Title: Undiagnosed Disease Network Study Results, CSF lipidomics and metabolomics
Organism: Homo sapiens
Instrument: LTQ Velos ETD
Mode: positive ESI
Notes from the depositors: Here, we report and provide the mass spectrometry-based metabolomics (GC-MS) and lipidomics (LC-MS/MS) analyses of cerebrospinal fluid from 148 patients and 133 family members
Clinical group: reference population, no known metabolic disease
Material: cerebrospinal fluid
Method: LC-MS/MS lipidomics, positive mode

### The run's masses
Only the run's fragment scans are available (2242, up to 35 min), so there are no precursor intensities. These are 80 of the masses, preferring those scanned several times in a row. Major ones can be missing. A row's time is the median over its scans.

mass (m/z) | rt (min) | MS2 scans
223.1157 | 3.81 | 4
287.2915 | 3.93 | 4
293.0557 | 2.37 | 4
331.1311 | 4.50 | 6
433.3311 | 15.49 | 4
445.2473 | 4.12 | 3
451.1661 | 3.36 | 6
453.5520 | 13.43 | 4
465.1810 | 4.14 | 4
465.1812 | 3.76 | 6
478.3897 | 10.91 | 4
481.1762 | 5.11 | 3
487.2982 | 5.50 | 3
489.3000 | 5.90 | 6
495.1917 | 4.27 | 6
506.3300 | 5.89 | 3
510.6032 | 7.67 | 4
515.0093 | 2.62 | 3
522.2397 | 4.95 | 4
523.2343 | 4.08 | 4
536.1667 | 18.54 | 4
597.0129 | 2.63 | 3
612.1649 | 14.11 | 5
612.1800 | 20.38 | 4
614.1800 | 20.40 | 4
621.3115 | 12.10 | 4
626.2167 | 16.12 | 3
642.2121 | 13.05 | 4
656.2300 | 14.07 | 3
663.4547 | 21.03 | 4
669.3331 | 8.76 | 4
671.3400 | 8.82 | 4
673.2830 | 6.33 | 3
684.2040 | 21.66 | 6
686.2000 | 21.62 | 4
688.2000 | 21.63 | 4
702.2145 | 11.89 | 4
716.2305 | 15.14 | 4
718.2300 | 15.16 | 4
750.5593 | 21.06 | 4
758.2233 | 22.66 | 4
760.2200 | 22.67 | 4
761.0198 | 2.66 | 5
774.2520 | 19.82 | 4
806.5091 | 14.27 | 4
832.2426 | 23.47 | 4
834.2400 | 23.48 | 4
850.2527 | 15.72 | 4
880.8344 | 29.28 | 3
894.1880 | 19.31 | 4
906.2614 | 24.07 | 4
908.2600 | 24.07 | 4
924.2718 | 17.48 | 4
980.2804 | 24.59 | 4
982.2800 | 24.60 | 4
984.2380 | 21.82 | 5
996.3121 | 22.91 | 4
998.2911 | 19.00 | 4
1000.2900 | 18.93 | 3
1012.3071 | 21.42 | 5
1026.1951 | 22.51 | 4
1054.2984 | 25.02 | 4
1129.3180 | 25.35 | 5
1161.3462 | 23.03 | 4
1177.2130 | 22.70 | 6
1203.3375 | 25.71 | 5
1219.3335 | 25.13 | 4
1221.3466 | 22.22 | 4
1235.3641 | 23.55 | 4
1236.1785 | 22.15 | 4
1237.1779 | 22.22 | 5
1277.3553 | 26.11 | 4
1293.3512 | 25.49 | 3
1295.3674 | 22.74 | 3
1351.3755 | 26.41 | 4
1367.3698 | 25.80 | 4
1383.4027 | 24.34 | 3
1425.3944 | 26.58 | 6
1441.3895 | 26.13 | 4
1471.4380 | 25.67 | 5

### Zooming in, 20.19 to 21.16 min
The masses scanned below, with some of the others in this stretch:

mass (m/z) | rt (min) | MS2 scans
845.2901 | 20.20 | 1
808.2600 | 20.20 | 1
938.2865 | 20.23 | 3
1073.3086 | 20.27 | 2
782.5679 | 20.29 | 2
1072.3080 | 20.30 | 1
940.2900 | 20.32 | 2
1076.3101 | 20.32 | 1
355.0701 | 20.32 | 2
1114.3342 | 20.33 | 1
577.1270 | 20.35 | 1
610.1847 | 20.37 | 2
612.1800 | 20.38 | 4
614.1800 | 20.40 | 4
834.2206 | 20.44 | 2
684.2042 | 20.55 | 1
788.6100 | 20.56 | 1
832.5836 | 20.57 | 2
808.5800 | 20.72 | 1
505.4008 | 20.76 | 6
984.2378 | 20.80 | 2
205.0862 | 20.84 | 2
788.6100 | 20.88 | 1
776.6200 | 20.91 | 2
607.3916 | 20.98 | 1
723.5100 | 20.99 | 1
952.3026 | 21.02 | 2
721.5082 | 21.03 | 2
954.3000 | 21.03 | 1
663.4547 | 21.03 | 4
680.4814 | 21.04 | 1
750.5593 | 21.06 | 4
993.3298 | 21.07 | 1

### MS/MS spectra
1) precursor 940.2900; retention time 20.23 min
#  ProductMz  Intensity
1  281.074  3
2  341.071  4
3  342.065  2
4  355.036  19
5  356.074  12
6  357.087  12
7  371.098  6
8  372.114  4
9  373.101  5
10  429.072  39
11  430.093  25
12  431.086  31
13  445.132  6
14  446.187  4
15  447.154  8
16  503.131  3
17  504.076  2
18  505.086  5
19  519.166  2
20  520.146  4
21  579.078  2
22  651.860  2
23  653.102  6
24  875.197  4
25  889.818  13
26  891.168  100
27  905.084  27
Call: Reads as siloxane background ion. A better scan would help confirm this. Estimated probability 0.92.

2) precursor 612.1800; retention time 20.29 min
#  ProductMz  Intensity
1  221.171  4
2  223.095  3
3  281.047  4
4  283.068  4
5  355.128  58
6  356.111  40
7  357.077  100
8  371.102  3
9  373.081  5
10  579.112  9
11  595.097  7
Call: Reads as siloxane background ion. A better scan would help confirm this. Estimated probability 0.93.

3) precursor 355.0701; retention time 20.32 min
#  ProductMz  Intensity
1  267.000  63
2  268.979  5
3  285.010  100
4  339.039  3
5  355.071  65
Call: Reads as siloxane background ion. Estimated probability 0.95.

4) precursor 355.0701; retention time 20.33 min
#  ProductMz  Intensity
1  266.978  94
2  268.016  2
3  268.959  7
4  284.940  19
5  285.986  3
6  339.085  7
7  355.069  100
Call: Reads as inorganic or metal-containing ion. Estimated probability 0.65.

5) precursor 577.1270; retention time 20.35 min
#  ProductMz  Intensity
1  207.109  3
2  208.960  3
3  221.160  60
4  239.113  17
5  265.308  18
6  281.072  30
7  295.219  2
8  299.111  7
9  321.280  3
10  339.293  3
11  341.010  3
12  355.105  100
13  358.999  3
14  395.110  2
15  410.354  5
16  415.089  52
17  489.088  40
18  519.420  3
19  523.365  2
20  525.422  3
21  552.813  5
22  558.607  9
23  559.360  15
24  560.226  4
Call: Reads as siloxane background ion. A better scan would help confirm this. Estimated probability 0.93.

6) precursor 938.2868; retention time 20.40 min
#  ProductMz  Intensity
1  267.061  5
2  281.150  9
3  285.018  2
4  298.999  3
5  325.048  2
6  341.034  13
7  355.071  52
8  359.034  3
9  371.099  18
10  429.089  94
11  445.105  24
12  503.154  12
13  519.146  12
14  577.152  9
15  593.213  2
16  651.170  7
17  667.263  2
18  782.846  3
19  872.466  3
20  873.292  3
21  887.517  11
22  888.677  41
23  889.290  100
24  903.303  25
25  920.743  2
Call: Reads as siloxane background ion. A better scan would help confirm this. Estimated probability 0.93.

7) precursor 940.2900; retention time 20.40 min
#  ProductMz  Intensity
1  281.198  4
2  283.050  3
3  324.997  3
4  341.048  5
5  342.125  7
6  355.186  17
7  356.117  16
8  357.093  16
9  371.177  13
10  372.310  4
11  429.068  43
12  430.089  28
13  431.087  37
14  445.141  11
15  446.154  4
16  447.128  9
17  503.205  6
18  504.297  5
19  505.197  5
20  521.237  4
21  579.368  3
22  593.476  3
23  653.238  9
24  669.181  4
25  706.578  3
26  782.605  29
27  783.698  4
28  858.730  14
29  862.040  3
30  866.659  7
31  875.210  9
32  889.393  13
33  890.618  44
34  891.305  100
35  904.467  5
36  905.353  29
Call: Reads as siloxane background ion. A better scan would help confirm this. Estimated probability 0.83.

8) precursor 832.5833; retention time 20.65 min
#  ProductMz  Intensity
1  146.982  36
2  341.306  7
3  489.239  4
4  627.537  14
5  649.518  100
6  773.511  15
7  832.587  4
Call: Tentatively the lipid PC 38:4 (C46H84NO8P, [M+Na]+). Estimated probability 0.50.
Annotated peaks: 832.587 = C46H84NNaO8P+ precursor; 773.511 = C43H75NaO8P+ loss of C3H9N; 627.537 = C41H71O4+; 489.239 = C25H39NaO6P+; 341.306 = C21H41O3+; 146.982 = C2H5NaO4P+

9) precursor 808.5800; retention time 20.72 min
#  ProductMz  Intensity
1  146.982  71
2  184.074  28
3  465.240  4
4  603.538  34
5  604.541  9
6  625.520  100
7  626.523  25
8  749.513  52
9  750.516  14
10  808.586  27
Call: Composition C44H84NNaO8P+; not identified further. Estimated probability 0.95.
Annotated peaks: 808.586 = C44H84NNaO8P+ precursor; 749.513 = C41H75NaO8P+ loss of C3H9N; 146.982 = C2H5NaO4P+

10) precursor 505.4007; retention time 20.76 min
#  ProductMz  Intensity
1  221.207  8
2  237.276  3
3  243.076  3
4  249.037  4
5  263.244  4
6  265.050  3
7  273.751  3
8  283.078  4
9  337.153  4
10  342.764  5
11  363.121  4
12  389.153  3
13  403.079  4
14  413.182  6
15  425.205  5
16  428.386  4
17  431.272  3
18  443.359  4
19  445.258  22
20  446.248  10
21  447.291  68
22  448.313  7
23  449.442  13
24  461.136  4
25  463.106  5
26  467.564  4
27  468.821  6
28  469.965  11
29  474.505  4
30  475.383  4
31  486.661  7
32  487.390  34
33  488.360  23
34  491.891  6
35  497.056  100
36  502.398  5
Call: Best ion formula, uncertain: C30H53N2O4+. A better scan would help confirm this.

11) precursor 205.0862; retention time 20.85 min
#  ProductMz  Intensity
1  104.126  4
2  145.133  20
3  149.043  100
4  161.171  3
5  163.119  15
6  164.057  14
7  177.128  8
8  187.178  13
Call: Best ion formula, uncertain: C12H13O3+. A better scan would help confirm this. Much of the strong signal is not assigned to this ion.

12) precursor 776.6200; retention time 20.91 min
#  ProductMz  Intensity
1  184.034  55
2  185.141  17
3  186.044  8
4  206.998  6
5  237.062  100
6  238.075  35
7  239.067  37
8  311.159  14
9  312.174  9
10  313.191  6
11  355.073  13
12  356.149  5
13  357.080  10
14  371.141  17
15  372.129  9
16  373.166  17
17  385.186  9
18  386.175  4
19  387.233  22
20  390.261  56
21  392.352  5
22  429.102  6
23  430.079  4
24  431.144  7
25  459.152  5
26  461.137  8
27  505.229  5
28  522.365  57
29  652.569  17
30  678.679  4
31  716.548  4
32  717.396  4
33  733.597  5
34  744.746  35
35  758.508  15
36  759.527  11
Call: Best ion formula, uncertain: C43H87NO8P+. A better scan would help confirm this.

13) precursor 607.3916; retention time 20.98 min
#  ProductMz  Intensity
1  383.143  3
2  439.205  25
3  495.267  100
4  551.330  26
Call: Ion C38H56O4P+, likely [M+H]+ of C38H55O4P; structure open. Estimated probability 0.88. Likely class: Organic phosphoric acids and derivatives.
Ranked candidates for C38H55O4P [M+H]+: 0.16 CC(C)(C)c1ccc(OP(=O)(Oc2ccc(C(C)(C)C)cc2C(C)(C)C)Oc2ccc(C(C)(C)C)cc2C(C)(C)C)cc1 (in silico); 0.04 (2-tert-butylphenyl) bis(2,4-ditert-butylphenyl) phosphate, CC(C)(C)c1ccc(OP(=O)(Oc2ccccc2C(C)(C)C)Oc2ccc(C(C)(C)C)cc2C(C)(C)C)c(C(C)(C)C)c1; 0.80 none of these
Annotated peaks: 551.330 = C34H48O4P+ loss of C4H8; 495.267 = C30H40O4P+; 439.205 = C26H32O4P+

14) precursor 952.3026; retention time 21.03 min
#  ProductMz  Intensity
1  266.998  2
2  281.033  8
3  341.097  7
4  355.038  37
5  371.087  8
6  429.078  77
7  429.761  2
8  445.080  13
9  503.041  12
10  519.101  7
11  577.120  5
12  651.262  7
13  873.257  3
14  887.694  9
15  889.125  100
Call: Reads as siloxane background ion. A better scan would help confirm this. Estimated probability 0.93.

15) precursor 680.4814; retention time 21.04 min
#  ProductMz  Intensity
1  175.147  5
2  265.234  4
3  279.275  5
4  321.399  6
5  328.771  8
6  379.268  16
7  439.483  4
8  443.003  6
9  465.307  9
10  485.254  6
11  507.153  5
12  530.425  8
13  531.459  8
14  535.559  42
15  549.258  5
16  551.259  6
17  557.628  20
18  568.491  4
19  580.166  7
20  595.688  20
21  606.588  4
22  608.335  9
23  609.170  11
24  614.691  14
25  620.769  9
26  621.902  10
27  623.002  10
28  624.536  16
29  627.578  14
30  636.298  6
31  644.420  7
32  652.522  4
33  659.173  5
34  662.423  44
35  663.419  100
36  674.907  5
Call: Best ion formula, uncertain: C42H67NO4P+. Another ion of the same compound would help confirm this.

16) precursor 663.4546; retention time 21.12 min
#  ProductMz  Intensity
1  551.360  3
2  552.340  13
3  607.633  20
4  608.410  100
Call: Composition C42H64O4P+; not identified further. A better scan would help confirm this.

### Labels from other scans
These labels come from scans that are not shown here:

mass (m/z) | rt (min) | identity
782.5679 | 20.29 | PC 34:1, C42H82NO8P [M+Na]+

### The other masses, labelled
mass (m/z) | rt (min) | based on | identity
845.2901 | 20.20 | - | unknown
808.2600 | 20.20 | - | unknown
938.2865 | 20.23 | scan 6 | probably a siloxane background ion
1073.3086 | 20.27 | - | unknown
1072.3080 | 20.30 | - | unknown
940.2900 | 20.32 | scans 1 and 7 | probably a siloxane background ion
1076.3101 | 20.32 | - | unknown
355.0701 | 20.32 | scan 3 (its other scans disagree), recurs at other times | probably a siloxane background ion (perhaps background, or a peak's tail)
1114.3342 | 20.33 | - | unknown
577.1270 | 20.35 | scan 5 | probably a siloxane background ion
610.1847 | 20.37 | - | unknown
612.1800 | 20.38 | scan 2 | probably a siloxane background ion
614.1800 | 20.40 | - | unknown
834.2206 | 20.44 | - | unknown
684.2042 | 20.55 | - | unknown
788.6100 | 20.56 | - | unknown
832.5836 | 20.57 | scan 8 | tentatively PC 38:4, C46H84NO8P [M+Na]+
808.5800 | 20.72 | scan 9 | C44H84NNaO8P+
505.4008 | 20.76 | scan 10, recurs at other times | tentatively C30H53N2O4+ (perhaps background, or a peak's tail)
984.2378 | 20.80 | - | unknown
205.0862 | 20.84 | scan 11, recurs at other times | tentatively C12H13O3+ (the spectrum may be mixed) (perhaps background, or a peak's tail)
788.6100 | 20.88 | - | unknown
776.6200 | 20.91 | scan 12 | tentatively C43H87NO8P+
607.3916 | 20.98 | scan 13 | probably C38H55O4P [M+H]+
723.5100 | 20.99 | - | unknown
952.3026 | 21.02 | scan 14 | probably a siloxane background ion
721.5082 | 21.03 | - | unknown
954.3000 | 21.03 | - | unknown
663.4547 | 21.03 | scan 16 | probably C42H64O4P+
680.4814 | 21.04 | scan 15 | tentatively C42H67NO4P+
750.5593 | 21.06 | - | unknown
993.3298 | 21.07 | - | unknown